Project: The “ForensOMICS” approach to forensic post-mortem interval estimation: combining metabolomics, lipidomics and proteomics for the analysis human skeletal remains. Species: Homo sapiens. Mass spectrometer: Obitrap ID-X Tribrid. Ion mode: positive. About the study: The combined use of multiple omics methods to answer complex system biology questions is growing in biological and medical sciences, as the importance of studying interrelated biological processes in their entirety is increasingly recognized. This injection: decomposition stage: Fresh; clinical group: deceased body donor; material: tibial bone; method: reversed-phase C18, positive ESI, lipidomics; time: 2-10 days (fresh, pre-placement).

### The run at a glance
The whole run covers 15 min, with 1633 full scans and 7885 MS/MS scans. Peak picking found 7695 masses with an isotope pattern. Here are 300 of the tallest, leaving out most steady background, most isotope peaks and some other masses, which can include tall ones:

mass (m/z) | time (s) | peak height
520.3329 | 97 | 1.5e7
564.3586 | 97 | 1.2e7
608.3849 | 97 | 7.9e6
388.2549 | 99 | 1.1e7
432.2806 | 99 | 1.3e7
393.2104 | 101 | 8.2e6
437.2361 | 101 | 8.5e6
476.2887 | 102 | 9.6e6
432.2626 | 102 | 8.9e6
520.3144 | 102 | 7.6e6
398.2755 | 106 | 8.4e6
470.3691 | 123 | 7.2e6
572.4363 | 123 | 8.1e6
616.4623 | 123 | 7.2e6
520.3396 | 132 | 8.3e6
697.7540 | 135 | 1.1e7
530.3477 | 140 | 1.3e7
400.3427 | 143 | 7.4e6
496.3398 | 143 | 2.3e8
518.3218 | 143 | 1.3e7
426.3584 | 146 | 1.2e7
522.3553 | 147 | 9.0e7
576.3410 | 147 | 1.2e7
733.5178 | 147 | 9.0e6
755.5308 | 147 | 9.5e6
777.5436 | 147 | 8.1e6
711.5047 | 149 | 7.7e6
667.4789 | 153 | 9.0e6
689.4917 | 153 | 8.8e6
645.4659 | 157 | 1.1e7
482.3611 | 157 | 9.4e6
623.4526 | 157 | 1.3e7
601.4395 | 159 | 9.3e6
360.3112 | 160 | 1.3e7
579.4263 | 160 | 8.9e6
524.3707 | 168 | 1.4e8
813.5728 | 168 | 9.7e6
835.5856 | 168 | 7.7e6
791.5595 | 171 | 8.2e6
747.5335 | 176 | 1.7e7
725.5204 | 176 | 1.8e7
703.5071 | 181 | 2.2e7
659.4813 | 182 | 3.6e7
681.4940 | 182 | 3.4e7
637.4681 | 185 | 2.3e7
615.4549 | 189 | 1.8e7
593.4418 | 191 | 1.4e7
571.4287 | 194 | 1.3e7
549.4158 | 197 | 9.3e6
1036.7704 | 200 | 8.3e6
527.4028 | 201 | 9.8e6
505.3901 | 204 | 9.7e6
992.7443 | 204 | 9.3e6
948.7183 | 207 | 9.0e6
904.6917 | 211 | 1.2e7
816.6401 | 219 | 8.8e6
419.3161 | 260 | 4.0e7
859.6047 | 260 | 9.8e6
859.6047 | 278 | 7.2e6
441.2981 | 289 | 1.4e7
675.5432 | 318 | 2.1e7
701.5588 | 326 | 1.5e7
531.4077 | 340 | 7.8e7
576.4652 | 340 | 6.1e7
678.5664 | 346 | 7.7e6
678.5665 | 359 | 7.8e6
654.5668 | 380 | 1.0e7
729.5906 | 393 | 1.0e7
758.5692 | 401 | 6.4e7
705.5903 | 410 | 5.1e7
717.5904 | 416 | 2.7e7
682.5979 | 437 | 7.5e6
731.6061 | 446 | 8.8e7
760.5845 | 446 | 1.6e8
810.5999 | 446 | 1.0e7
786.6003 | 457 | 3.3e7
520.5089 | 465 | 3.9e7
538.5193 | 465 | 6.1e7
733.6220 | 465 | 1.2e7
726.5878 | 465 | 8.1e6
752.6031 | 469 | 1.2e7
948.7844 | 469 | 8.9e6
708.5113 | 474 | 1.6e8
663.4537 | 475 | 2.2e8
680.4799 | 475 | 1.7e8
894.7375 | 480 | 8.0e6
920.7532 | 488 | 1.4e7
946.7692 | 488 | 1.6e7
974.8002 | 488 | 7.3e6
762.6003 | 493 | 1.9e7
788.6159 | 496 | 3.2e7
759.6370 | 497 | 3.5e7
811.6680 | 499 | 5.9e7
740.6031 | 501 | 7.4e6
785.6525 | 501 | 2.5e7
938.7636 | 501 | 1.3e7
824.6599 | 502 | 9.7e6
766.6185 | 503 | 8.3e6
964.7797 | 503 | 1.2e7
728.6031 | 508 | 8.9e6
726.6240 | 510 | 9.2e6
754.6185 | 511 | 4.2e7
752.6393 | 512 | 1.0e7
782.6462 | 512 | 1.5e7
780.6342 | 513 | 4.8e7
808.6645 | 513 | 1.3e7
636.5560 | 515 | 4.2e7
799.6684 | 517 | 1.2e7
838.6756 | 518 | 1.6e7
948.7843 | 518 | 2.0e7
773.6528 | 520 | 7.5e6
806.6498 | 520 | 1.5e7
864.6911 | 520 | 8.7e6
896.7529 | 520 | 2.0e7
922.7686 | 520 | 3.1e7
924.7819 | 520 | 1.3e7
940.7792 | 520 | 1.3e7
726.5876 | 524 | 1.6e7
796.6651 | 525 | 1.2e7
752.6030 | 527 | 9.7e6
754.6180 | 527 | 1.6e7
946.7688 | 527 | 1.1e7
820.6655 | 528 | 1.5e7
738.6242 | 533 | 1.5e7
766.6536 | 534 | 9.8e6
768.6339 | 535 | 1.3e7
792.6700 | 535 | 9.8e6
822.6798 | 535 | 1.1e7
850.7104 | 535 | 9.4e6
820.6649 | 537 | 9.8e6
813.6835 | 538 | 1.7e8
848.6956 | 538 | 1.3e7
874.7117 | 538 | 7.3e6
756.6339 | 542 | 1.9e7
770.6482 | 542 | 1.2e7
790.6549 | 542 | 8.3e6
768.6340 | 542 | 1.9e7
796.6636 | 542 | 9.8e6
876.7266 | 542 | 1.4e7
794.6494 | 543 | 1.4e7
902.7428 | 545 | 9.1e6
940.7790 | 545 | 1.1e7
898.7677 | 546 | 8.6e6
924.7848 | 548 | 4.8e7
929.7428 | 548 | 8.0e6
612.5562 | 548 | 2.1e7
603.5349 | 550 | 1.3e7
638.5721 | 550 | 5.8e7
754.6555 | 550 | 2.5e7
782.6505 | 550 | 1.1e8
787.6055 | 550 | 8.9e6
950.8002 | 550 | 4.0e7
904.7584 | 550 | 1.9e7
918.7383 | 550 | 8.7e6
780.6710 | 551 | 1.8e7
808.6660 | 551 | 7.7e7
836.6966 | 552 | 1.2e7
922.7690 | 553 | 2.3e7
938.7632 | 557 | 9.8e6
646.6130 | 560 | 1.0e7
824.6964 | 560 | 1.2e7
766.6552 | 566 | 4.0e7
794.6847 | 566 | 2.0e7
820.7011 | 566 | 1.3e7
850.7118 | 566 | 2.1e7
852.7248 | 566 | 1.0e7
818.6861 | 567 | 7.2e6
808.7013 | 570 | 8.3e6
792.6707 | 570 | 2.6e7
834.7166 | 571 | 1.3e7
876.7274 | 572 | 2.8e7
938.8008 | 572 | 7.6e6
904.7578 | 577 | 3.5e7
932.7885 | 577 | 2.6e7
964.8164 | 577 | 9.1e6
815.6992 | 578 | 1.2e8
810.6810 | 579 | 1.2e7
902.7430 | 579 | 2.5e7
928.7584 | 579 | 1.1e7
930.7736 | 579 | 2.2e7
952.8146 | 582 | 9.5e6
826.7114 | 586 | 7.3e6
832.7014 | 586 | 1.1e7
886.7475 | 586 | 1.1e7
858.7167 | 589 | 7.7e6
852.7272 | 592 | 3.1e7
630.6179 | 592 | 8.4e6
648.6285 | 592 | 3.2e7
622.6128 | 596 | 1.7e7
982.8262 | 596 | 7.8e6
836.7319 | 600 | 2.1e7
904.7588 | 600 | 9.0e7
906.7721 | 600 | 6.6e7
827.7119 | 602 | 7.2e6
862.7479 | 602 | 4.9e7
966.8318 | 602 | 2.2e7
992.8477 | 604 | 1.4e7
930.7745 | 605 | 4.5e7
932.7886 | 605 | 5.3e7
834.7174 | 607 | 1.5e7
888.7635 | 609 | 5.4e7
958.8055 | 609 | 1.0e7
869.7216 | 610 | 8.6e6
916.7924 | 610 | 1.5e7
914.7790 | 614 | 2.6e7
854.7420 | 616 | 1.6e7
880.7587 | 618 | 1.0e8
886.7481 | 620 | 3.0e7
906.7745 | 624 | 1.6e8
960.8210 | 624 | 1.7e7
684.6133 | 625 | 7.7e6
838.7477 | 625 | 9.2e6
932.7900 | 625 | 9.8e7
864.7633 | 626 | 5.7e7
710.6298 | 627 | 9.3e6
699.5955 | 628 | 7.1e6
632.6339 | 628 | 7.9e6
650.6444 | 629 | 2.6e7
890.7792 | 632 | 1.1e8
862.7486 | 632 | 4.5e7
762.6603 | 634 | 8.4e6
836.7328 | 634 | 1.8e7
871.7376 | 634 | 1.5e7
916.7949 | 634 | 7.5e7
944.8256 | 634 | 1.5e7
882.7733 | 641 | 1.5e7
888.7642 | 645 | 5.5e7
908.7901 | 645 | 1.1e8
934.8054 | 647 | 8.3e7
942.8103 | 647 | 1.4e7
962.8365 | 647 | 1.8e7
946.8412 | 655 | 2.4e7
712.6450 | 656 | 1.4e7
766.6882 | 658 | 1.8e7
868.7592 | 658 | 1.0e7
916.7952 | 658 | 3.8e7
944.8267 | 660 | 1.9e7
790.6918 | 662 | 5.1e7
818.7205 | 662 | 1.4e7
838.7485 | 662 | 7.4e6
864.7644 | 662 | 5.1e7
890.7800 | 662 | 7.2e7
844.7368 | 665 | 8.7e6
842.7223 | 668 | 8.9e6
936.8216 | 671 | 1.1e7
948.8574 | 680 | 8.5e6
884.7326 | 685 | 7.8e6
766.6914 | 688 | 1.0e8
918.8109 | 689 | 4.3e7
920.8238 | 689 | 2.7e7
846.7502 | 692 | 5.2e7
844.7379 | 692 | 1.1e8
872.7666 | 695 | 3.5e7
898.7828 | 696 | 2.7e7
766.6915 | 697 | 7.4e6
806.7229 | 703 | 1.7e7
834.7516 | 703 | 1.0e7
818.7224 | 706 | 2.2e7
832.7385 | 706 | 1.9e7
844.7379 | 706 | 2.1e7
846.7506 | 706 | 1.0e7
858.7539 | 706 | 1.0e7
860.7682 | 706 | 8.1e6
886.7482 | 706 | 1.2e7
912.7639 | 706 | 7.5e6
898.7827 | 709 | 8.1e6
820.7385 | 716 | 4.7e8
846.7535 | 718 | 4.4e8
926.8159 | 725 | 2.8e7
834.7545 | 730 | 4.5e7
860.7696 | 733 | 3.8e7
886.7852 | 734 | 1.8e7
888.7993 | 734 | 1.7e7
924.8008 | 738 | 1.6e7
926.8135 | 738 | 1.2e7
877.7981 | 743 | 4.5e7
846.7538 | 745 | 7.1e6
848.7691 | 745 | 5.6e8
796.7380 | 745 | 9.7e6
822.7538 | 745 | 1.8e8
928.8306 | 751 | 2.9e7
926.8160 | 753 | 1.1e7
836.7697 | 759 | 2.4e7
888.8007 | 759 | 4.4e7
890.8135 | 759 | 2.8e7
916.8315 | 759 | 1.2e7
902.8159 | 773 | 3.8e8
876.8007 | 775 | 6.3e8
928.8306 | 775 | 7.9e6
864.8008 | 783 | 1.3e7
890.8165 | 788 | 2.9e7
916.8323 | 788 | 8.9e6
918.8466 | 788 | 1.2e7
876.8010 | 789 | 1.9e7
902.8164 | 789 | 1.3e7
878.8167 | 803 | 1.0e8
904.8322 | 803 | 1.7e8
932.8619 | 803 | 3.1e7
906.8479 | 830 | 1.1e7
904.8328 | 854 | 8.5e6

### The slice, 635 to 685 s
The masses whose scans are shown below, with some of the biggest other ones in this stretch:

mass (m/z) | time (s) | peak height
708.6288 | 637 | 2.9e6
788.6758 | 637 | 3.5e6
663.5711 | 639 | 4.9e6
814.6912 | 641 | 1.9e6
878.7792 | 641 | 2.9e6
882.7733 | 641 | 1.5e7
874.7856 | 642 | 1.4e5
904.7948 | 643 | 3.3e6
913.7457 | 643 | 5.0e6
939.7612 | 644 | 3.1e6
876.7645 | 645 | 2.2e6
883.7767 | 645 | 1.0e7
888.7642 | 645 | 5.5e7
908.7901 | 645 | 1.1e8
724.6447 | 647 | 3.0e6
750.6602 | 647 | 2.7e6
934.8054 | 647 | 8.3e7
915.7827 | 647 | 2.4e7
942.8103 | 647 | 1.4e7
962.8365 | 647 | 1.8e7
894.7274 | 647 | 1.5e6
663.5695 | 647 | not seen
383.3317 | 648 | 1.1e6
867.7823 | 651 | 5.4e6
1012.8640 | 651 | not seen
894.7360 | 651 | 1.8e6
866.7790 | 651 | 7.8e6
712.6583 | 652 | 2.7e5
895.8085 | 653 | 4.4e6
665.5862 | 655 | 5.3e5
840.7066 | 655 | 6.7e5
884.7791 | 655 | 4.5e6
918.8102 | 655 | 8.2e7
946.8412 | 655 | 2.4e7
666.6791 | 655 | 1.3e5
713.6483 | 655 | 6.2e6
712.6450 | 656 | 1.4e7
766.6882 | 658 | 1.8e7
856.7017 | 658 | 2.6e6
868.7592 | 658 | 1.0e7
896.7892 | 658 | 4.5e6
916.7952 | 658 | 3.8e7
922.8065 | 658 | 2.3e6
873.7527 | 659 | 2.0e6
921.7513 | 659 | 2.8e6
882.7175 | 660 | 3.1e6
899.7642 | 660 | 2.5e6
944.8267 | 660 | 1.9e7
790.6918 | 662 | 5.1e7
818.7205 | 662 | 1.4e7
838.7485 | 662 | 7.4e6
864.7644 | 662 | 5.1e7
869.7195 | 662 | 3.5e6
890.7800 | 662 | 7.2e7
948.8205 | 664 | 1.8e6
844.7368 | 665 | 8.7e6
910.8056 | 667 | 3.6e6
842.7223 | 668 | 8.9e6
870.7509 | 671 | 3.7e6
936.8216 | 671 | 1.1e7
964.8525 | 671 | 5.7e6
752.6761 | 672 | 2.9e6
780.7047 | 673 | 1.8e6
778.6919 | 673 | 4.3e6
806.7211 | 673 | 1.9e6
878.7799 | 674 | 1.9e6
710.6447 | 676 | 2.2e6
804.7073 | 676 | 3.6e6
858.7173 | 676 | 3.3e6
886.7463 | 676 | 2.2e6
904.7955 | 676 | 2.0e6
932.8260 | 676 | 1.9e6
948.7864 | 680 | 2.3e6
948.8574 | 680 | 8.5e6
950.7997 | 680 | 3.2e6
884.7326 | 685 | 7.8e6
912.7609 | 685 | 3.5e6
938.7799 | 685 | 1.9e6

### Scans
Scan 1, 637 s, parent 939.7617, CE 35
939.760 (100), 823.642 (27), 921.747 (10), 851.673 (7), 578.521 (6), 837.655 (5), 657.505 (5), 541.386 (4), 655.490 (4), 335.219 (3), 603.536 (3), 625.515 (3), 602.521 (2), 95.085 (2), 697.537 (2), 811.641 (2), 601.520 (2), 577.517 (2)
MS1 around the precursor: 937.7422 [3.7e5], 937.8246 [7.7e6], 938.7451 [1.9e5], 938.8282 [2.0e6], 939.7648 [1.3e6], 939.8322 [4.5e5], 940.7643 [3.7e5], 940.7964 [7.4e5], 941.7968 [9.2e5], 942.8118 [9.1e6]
Tentative composition C57H104NaO8+.
Assigned peaks:
  95.085 C7H11+
  335.219 C18H32NaO4+
  541.386 C32H54NaO5+
  601.520 C39H69O4+
  603.536 C39H71O4+
  655.490 C39H68NaO6+
  697.537 C42H74NaO6+
  811.641 C49H88NaO7+ (loss of C8H16O)
  823.642 C50H88NaO7+ (loss of C7H16O)
  837.655 C51H90NaO7+ (loss of C6H14O)
  851.673 C52H92NaO7+ (loss of C5H12O)
  921.747 C57H102NaO7+ (loss of H2O)
  939.760 C57H104NaO8+ (precursor)

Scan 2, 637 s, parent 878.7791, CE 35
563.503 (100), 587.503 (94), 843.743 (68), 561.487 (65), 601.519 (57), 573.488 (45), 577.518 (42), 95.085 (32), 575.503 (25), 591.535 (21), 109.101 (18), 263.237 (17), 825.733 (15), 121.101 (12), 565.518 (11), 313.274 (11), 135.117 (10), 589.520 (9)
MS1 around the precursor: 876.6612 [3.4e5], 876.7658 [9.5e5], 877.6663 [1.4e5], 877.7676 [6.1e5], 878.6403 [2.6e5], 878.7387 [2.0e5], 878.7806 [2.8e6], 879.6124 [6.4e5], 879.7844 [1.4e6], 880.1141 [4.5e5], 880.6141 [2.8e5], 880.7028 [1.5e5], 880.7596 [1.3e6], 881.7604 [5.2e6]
Tentative composition C54H104NO7+.
Assigned peaks:
  95.085 C7H11+
  109.101 C8H13+
  121.101 C9H13+
  135.117 C10H15+
  263.237 C18H31O+
  313.274 C19H37O3+
  561.487 C36H65O4+
  563.503 C36H67O4+
  565.518 C36H69O4+
  575.503 C37H67O4+
  577.518 C37H69O4+
  591.535 C38H71O4+
  825.733 C54H97O5+ (loss of 2 H2O + NH3)
  843.743 C54H99O6+ (loss of H2O + NH3)

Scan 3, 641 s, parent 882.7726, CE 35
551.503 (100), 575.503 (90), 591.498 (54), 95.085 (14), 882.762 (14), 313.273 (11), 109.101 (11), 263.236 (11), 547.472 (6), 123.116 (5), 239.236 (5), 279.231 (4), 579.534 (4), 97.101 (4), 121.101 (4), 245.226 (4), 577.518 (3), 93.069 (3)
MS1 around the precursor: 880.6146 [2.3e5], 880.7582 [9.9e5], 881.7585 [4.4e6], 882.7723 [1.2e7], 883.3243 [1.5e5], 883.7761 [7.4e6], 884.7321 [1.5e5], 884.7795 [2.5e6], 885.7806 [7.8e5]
Level 3: C53H100O8 | [M+NH4]+ | TG 50:1;O2 or isomer. Compound class: triacylglycerol.
Assigned peaks:
  109.101 C8H13+
  123.116 C9H15+
  245.226 C18H29+
  263.236 C18H31O+
  313.273 C19H37O3+
  551.503 C35H67O4+
  577.518 C37H69O4+

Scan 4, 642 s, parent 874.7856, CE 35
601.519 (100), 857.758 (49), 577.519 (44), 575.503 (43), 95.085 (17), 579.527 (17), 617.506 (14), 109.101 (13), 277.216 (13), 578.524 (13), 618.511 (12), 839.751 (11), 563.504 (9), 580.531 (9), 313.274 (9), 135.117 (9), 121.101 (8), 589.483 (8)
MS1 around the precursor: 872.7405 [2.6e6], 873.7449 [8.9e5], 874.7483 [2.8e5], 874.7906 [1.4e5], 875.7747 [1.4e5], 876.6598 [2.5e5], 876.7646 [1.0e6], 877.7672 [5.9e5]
C55H104NO6+; most likely C55H100O6 as [M+NH4]+. No structure assigned. Likely class: Glycerolipids.
Assigned peaks:
  95.085 C7H11+
  109.101 C8H13+
  121.101 C9H13+
  135.117 C10H15+
  277.216 C18H29O2+
  313.274 C19H37O3+
  563.504 C36H67O4+
  575.503 C37H67O4+
  577.519 C37H69O4+
  589.483 C37H65O5+
  601.519 C39H69O4+
  857.758 C55H101O6+ (loss of NH3)

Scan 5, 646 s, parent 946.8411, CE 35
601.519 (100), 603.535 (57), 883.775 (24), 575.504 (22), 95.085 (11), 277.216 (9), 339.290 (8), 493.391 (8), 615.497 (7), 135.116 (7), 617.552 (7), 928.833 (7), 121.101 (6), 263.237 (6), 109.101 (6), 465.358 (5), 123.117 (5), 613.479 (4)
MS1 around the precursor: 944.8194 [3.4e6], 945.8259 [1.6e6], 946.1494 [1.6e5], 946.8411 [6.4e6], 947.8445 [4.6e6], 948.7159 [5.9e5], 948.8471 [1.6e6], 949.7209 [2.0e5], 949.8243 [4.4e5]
Tentative composition C59H112NO7+.
Assigned peaks:
  95.085 C7H11+
  109.101 C8H13+
  121.101 C9H13+
  123.117 C9H15+
  135.116 C10H15+
  263.237 C18H31O+
  277.216 C18H29O2+
  339.290 C21H39O3+
  465.358 C28H49O5+
  575.504 C37H67O4+
  601.519 C39H69O4+
  603.535 C39H71O4+
  883.775 C57H103O6+
  928.833 C59H110NO6+ (loss of H2O)

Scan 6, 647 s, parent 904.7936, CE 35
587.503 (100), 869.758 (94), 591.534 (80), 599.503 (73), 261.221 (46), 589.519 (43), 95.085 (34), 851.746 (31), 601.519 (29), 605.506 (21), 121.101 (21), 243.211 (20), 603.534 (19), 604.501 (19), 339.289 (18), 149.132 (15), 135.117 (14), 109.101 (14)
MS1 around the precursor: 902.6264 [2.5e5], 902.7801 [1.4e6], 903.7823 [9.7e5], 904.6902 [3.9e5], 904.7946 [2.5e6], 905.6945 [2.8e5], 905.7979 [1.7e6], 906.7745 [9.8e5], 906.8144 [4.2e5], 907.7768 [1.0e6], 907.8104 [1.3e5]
Tentative composition C56H106NO7+.
Assigned peaks:
  95.085 C7H11+
  109.101 C8H13+
  121.101 C9H13+
  135.117 C10H15+
  149.132 C11H17+
  243.211 C18H27+
  261.221 C18H29O+
  339.289 C21H39O3+
  587.503 C38H67O4+
  589.519 C38H69O4+
  591.534 C38H71O4+
  601.519 C39H69O4+
  603.534 C39H71O4+
  851.746 C56H99O5+ (loss of 2 H2O + NH3)
  869.758 C56H101O6+ (loss of H2O + NH3)

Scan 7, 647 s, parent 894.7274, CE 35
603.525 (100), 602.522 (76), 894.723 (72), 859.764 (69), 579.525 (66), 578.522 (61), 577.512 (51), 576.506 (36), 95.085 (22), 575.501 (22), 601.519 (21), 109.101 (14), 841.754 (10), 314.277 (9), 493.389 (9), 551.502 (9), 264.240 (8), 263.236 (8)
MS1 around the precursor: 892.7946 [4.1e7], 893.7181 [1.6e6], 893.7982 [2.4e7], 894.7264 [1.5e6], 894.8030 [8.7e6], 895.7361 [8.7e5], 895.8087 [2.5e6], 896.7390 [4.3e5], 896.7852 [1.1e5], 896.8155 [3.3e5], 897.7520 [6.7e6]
By mass alone: 109.101 C8H13+, 95.085 C7H11+. No formula scored well. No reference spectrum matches. The spectrum may be mixed.

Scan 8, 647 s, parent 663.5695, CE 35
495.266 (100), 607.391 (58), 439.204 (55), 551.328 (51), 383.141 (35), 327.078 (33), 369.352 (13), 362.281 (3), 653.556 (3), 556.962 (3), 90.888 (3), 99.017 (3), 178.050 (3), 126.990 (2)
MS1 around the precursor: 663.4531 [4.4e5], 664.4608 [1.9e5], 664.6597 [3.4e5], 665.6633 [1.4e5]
Tentative composition C45H75O3+. This scan alone may not settle the call. Some main peaks are unassigned, so the spectrum may be mixed.

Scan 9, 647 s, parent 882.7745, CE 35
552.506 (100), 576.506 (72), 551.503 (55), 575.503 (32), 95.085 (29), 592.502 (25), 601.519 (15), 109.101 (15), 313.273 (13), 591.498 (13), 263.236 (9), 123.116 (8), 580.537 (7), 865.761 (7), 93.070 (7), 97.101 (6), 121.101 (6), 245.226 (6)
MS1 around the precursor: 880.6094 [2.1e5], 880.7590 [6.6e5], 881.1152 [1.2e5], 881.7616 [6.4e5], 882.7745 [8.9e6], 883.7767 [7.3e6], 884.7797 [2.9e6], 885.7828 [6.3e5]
Tentative composition C53H104NO8+.

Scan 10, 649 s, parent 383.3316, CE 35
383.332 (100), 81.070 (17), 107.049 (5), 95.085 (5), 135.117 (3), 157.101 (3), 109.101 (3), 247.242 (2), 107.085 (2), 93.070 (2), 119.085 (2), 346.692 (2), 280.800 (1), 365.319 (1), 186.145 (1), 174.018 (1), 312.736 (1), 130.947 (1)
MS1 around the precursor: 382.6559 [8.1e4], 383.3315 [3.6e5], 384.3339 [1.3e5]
Ion formula C27H43O+; adduct and structure open.
Assigned peaks:
  81.070 C6H9+
  93.070 C7H9+
  95.085 C7H11+
  107.049 C7H7O+
  107.085 C8H11+
  109.101 C8H13+
  119.085 C9H11+
  135.117 C10H15+
  157.101 C12H13+
  247.242 C18H31+ (loss of C9H12O)
  365.319 C27H41+ (loss of H2O)
  383.332 C27H43O+ (precursor)

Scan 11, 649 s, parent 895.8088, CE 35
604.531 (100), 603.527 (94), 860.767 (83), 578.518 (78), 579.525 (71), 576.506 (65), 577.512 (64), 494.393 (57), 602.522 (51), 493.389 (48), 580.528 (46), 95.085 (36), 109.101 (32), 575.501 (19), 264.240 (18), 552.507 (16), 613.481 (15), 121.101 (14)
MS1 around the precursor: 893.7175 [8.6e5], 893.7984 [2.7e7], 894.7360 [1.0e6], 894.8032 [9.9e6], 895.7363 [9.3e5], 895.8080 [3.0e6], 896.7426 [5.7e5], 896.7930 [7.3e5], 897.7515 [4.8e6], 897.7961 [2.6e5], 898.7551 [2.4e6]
Tentative composition C54H107N2O7+. This ion alone may not settle the call.
Assigned peaks:
  95.085 C7H11+
  109.101 C8H13+
  121.101 C9H13+
  577.512 C32H69N2O6+
  580.528 C36H70NO4+
  860.767 C54H102NO6+ (loss of H2O + NH3)

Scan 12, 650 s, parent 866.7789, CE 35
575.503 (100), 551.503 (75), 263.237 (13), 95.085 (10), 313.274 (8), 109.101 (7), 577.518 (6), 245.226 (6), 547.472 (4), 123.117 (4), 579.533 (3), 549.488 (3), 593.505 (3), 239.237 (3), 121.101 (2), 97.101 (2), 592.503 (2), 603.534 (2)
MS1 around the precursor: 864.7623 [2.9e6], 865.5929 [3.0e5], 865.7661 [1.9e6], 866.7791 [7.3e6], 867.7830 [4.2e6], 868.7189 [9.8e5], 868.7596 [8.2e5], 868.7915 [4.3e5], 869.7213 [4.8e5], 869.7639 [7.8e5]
Tentative composition C53H104NO7+. Some main peaks are unassigned, so the spectrum may be mixed.

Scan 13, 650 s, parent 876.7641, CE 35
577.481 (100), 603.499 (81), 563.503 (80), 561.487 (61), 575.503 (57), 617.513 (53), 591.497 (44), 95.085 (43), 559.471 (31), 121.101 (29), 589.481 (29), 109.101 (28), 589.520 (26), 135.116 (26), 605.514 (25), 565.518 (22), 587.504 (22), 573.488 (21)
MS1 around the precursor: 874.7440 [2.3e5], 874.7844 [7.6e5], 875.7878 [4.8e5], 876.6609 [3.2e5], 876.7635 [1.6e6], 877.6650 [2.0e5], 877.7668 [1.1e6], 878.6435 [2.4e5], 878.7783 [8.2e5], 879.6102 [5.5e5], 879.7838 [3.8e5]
Tentative composition C54H102NO7+.
Assigned peaks:
  95.085 C7H11+
  109.101 C8H13+
  121.101 C9H13+
  135.116 C10H15+
  559.471 C36H63O4+
  561.487 C36H65O4+
  563.503 C36H67O4+
  565.518 C36H69O4+
  573.488 C37H65O4+
  575.503 C37H67O4+
  577.481 C36H65O5+
  587.504 C38H67O4+
  589.481 C37H65O5+
  589.520 C38H69O4+
  591.497 C37H67O5+
  603.499 C38H67O5+
  605.514 C38H69O5+
  617.513 C39H69O5+

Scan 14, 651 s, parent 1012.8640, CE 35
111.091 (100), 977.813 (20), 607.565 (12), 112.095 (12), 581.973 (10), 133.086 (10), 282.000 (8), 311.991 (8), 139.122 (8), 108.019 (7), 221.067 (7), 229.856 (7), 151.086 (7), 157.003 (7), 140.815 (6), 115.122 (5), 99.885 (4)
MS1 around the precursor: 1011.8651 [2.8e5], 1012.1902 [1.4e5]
By mass alone: 139.122 C8H15N2+, 133.086 C6H13O3+, 111.091 C6H11N2+, 108.019 C4H2N3O+. No formula scored well. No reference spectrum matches.

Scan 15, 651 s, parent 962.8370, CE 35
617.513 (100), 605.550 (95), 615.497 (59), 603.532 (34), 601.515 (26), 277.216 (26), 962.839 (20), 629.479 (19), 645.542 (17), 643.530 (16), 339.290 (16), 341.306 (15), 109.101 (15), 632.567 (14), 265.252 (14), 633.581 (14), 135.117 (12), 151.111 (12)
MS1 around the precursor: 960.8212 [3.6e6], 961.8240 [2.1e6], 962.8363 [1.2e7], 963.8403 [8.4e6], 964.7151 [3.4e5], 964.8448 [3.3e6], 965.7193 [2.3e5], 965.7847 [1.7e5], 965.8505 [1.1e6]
Tentative composition C59H112NO8+.
Assigned peaks:
  109.101 C8H13+
  135.117 C10H15+
  151.111 C10H15O+
  265.252 C18H33O+
  277.216 C18H29O2+
  339.290 C24H37N+•
  341.306 C24H39N+•
  603.532 C39H71O4+
  605.550 C39H73O4+
  617.513 C39H69O5+
  633.581 C41H77O4+
  645.542 C41H73O5+
  962.839 C59H112NO8+ (precursor)

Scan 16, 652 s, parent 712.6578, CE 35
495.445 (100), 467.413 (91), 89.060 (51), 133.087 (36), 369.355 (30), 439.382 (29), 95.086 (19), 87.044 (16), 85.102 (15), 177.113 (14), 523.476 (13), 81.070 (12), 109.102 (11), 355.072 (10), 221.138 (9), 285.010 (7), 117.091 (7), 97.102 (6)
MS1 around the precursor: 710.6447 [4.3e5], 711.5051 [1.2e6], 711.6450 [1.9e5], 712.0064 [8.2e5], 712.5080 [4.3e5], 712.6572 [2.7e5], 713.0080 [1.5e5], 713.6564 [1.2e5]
By mass alone: 109.102 C8H13+, 89.060 C4H9O2+, 87.044 C4H7O2+, 85.102 C6H13+, 81.070 C6H9+. Possible markers: 89.060 (polyethylene glycol unit). No formula scored well. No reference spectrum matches. The spectrum may be mixed.

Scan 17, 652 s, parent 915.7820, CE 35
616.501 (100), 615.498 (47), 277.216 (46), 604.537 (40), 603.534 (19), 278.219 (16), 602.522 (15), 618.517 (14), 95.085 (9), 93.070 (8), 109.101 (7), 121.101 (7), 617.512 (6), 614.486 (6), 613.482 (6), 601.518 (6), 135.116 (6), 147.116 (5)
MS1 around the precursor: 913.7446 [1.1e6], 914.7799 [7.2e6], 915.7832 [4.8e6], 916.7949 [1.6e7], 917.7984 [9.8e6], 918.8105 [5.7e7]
Ion formula C57H104NO7+; adduct and structure open. The selected precursor is its M+1 isotope peak.

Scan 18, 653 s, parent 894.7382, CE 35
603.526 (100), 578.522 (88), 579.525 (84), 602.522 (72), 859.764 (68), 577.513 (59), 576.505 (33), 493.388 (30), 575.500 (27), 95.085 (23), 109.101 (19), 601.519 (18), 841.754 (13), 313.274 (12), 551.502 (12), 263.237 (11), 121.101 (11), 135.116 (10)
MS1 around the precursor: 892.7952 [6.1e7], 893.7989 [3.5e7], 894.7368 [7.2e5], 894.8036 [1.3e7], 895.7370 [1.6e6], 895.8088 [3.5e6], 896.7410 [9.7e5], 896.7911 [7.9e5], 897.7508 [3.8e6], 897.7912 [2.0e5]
By mass alone: 135.116 C10H15+, 121.101 C9H13+, 109.101 C8H13+, 95.085 C7H11+. No formula scored well. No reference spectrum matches. The spectrum may be mixed.

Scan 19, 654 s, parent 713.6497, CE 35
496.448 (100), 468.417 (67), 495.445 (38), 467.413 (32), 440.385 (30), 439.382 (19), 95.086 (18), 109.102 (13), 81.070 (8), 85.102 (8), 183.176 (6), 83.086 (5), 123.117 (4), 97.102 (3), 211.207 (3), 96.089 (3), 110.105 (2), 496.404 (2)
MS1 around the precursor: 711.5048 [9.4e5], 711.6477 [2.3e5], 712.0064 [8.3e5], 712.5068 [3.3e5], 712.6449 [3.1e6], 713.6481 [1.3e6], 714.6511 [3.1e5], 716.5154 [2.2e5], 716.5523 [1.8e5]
Tentative composition C43H86NO6+.

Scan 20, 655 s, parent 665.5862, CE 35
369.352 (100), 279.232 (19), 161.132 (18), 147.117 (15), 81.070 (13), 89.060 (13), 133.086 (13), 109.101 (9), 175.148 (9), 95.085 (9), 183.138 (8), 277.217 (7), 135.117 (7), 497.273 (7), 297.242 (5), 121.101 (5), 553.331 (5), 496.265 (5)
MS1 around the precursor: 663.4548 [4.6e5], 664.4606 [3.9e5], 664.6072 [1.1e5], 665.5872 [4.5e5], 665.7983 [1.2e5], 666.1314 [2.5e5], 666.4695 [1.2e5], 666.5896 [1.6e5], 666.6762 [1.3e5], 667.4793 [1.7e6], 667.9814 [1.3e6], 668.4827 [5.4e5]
C45H77O3+; most likely C45H76O3 as [M+H]+. No structure assigned. Likely class: Steroids and steroid derivatives.
Assigned peaks:
  81.070 C6H9+
  95.085 C7H11+
  109.101 C8H13+
  121.101 C9H13+
  135.117 C10H15+
  147.117 C11H15+
  161.132 C12H17+
  175.148 C13H19+
  183.138 C11H19O2+
  277.217 C18H29O2+
  279.232 C18H31O2+
  297.242 C18H33O3+
  369.352 C27H45+

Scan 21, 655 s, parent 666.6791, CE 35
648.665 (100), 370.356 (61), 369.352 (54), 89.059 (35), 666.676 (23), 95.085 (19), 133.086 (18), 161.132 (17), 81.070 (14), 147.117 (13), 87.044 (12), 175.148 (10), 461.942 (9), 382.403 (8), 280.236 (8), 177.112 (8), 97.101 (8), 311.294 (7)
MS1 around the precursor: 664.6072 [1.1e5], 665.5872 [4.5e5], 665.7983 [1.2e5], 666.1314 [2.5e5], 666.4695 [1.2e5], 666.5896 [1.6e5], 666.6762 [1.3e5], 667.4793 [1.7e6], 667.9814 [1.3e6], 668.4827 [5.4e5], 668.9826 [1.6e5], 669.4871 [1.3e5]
C43H88NO3+; most likely C43H87NO3 as [M+H]+. No structure assigned. Likely class: Sphingolipids. The spectrum may be mixed.
Assigned peaks:
  81.070 C6H9+
  87.044 C4H7O2+
  95.085 C7H11+
  97.101 C7H13+
  147.117 C11H15+
  161.132 C12H17+
  175.148 C13H19+
  311.294 C20H39O2+
  382.403 C25H52NO+
  648.665 C43H86NO2+ (loss of H2O)
  666.676 C43H88NO3+ (precursor)

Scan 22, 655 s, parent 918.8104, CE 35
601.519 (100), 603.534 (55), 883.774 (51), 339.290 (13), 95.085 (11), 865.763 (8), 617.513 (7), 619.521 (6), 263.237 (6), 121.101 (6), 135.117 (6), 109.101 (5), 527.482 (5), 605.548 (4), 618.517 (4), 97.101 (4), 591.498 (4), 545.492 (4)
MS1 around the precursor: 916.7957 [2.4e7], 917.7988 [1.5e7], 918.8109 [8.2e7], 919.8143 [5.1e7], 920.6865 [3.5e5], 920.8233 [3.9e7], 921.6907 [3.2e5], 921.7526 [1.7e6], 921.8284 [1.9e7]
C57H108NO7+; most likely C57H104O7 as [M+NH4]+. No structure assigned. Likely class: Glycerolipids.
Assigned peaks:
  95.085 C7H11+
  97.101 C7H13+
  109.101 C8H13+
  121.101 C9H13+
  135.117 C10H15+
  263.237 C18H31O+
  339.290 C21H39O3+
  527.482 C36H63O2+
  601.519 C39H69O4+
  603.534 C39H71O4+
  605.548 C39H73O4+
  617.513 C39H69O5+
  865.763 C57H101O5+ (loss of 2 H2O + NH3)
  883.774 C57H103O6+ (loss of H2O + NH3)

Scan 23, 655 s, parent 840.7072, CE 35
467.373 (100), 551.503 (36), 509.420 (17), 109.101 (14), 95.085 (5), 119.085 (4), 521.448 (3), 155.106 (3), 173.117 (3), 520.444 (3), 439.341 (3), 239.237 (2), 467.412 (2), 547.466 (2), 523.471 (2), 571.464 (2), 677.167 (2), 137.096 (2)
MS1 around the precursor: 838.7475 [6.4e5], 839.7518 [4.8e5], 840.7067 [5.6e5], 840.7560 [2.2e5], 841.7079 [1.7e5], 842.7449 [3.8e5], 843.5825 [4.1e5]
Tentative composition C53H94NO6+.
Assigned peaks:
  95.085 C7H11+
  109.101 C8H13+
  467.373 C28H51O5+
  509.420 C31H57O5+
  551.503 C35H67O4+

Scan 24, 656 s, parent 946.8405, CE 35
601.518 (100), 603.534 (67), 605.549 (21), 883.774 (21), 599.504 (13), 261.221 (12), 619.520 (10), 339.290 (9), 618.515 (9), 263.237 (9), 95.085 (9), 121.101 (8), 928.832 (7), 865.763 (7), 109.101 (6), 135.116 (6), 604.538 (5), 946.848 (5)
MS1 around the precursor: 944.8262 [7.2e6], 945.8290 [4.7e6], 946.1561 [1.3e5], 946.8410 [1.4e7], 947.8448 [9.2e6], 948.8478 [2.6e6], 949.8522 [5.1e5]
Tentative composition C59H112NO7+.
Assigned peaks:
  95.085 C7H11+
  109.101 C8H13+
  121.101 C9H13+
  135.116 C10H15+
  261.221 C18H29O+
  263.237 C18H31O+
  601.518 C39H69O4+
  603.534 C39H71O4+
  605.549 C39H73O4+
  865.763 C57H101O5+
  883.774 C57H103O6+
  928.832 C59H110NO6+ (loss of H2O)
  946.848 C59H112NO7+ (precursor)

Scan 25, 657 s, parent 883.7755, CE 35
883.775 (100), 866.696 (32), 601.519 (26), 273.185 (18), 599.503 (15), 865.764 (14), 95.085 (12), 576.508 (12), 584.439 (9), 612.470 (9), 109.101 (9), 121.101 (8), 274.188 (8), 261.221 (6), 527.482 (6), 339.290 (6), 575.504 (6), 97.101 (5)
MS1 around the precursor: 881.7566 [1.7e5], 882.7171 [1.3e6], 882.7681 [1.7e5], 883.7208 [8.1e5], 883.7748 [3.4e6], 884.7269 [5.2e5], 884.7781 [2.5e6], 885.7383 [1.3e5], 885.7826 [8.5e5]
Tentative composition C57H103O6+. Likely class: Glycerolipids.
Assigned peaks:
  95.085 C7H11+
  97.101 C7H13+
  109.101 C8H13+
  121.101 C9H13+
  261.221 C18H29O+
  273.185 C18H25O2+
  339.290 C21H39O3+
  527.482 C36H63O2+
  575.504 C37H67O4+
  576.508 C37H68O4+•
  599.503 C39H67O4+
  601.519 C39H69O4+
  865.764 C57H101O5+ (loss of H2O)
  883.775 C57H103O6+ (precursor)

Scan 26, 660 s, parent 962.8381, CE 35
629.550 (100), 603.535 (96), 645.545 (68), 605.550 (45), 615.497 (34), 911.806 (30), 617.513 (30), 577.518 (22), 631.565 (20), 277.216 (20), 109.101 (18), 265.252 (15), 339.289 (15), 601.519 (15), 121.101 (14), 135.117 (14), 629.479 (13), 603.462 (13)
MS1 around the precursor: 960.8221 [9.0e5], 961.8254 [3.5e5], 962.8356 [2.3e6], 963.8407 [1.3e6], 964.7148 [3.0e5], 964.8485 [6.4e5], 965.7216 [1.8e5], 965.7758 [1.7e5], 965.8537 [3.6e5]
Tentative composition C59H112NO8+.
Assigned peaks:
  109.101 C8H13+
  121.101 C9H13+
  135.117 C10H15+
  265.252 C18H33O+
  277.216 C18H29O2+
  339.289 C21H39O3+
  577.518 C37H69O4+
  601.519 C39H69O4+
  603.535 C39H71O4+
  605.550 C39H73O4+
  617.513 C39H69O5+
  629.550 C41H73O4+
  631.565 C41H75O4+
  645.545 C41H73O5+

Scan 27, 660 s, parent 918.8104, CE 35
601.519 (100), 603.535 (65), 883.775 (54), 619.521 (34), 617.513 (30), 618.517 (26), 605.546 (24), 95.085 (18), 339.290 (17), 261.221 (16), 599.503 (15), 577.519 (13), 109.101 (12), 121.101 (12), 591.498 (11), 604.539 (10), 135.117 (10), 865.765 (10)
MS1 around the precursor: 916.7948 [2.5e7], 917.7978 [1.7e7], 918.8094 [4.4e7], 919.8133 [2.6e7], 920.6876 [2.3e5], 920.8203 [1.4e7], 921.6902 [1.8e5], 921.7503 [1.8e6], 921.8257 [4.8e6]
C57H108NO7+; most likely C57H104O7 as [M+NH4]+. No structure assigned. Likely class: Glycerolipids.
Assigned peaks:
  95.085 C7H11+
  109.101 C8H13+
  121.101 C9H13+
  135.117 C10H15+
  261.221 C18H29O+
  339.290 C21H39O3+
  577.519 C37H69O4+
  591.498 C37H67O5+
  601.519 C39H69O4+
  603.535 C39H71O4+
  617.513 C39H69O5+
  865.765 C57H101O5+ (loss of 2 H2O + NH3)
  883.775 C57H103O6+ (loss of H2O + NH3)

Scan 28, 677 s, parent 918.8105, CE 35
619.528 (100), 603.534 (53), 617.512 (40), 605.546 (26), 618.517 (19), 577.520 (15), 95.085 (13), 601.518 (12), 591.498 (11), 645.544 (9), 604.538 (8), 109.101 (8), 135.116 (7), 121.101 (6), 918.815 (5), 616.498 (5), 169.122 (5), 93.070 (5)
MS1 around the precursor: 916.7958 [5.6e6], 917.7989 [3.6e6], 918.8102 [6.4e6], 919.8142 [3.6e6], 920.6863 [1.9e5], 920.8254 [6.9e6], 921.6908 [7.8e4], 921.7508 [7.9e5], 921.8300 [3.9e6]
Tentative composition C57H108NO7+.
Assigned peaks:
  93.070 C7H9+
  95.085 C7H11+
  109.101 C8H13+
  121.101 C9H13+
  135.116 C10H15+
  169.122 C10H17O2+
  577.520 C37H69O4+
  591.498 C37H67O5+
  601.518 C39H69O4+
  603.534 C39H71O4+
  617.512 C39H69O5+
  619.528 C39H71O5+
  645.544 C41H73O5+
  918.815 C57H108NO7+ (precursor)

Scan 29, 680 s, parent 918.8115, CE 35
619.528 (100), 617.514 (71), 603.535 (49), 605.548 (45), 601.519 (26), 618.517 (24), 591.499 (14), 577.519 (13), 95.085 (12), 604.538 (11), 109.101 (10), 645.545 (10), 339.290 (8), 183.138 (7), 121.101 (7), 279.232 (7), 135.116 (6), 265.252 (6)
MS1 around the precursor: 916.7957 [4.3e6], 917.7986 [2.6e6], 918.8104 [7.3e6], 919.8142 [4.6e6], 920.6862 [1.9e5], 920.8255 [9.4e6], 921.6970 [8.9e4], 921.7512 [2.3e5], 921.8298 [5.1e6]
C57H108NO7+; most likely C57H104O7 as [M+NH4]+. No structure assigned. Likely class: Glycerolipids.
Assigned peaks:
  95.085 C7H11+
  109.101 C8H13+
  121.101 C9H13+
  135.116 C10H15+
  183.138 C11H19O2+
  265.252 C18H33O+
  279.232 C18H31O2+
  339.290 C21H39O3+
  577.519 C37H69O4+
  591.499 C37H67O5+
  601.519 C39H69O4+
  603.535 C39H71O4+
  605.548 C39H73O4+
  617.514 C39H69O5+
  619.528 C39H71O5+
  645.545 C41H73O5+

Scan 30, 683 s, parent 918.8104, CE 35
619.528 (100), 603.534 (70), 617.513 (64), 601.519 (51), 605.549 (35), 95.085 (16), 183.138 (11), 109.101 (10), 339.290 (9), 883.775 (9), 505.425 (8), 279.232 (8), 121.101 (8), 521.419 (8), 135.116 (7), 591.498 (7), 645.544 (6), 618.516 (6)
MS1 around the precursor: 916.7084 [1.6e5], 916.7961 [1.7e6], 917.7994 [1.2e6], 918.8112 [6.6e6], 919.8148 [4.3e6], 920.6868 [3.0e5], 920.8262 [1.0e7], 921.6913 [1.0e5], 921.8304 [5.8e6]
C57H108NO7+; most likely C57H104O7 as [M+NH4]+. No structure assigned. Likely class: Glycerolipids.
Assigned peaks:
  95.085 C7H11+
  109.101 C8H13+
  121.101 C9H13+
  135.116 C10H15+
  183.138 C11H19O2+
  279.232 C18H31O2+
  339.290 C21H39O3+
  505.425 C32H57O4+
  521.419 C32H57O5+
  591.498 C37H67O5+
  601.519 C39H69O4+
  603.534 C39H71O4+
  605.549 C39H73O4+
  617.513 C39H69O5+
  619.528 C39H71O5+
  645.544 C41H73O5+
  883.775 C57H103O6+ (loss of H2O + NH3)

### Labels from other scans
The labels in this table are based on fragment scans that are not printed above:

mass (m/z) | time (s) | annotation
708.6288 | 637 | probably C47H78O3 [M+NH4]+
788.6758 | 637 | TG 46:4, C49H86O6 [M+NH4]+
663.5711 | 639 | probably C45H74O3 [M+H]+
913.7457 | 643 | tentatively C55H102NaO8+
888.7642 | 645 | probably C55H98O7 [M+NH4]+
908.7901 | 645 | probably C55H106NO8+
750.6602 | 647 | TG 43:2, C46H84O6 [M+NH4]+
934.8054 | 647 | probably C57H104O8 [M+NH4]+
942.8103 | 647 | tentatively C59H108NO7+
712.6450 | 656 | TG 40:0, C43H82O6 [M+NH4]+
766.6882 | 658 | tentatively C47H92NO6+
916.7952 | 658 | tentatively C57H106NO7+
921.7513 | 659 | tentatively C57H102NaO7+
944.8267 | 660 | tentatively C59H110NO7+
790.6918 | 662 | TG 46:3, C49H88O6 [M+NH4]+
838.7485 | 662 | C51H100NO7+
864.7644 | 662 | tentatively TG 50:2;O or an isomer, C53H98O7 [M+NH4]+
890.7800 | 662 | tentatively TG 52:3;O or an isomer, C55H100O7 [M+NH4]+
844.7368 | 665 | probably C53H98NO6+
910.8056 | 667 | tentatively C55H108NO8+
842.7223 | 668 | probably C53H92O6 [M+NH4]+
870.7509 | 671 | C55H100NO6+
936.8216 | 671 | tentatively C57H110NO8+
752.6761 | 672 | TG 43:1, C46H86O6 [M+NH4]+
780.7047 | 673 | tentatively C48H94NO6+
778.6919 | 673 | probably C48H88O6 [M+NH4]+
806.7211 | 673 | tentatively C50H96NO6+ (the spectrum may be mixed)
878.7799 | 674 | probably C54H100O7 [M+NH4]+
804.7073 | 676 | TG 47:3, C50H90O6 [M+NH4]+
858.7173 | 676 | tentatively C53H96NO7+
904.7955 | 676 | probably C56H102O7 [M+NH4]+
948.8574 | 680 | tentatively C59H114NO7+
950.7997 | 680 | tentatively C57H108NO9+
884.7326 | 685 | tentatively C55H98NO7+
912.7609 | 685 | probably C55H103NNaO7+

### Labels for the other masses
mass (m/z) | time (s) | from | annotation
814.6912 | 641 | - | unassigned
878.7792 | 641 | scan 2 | tentatively C54H104NO7+
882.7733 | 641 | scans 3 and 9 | tentatively TG 50:1;O2 or an isomer, C53H100O8 [M+NH4]+
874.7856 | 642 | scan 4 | probably C55H100O6 [M+NH4]+
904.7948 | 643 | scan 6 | tentatively C56H106NO7+
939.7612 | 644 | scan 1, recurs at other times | tentatively C57H104NaO8+ (perhaps background, or a peak's tail)
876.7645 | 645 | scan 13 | tentatively C54H102NO7+
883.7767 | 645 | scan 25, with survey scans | probably an isotope peak of 882.7733, and not the ion that its scan alone suggests
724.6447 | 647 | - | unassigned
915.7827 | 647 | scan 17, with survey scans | probably an isotope peak of 914.7794
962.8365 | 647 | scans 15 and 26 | tentatively C59H112NO8+
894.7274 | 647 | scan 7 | unassigned
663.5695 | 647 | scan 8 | tentatively C45H75O3+ (the spectrum may be mixed) (not in the survey scan, so doubtful)
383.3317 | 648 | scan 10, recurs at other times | C27H43O+ (perhaps background, or a peak's tail)
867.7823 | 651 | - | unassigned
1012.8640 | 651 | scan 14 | unassigned
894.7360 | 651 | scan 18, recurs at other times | unassigned (perhaps background, or a peak's tail)
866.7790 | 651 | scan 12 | tentatively C53H104NO7+ (the spectrum may be mixed)
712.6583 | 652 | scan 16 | unassigned
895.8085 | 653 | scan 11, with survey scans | probably an isotope peak of 892.7946, and not the ion that its scan alone suggests
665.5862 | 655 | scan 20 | probably C45H76O3 [M+H]+
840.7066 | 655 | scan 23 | tentatively C53H94NO6+
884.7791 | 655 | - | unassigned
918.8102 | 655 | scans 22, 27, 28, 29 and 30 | probably C57H104O7 [M+NH4]+
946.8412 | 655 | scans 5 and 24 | tentatively C59H112NO7+
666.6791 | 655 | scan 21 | probably C43H87NO3 [M+H]+ (the spectrum may be mixed)
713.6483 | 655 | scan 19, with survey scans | probably an isotope peak of 712.6450
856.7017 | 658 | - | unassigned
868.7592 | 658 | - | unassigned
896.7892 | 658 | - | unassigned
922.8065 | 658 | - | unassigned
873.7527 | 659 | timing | probably [M+H]+ of the molecule that gives 890.7800 (tentatively TG 52:3;O or an isomer)
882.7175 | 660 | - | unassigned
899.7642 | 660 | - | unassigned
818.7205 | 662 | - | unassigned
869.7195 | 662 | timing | probably [M+Na]+ of the molecule that gives 864.7644 (tentatively TG 50:2;O or an isomer)
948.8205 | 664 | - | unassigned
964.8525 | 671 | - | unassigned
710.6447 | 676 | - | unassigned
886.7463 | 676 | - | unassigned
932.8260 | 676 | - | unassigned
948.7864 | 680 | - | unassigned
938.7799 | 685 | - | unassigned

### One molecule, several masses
- At 662 s, 2 masses probably come from one molecule, tentatively TG 52:3;O or an isomer (C55H100O7): 890.7800 [M+NH4]+ and 873.7527 [M+H]+.
- At 662 s, 2 masses probably come from one molecule, tentatively TG 50:2;O or an isomer (C53H98O7): 864.7644 [M+NH4]+ and 869.7195 [M+Na]+.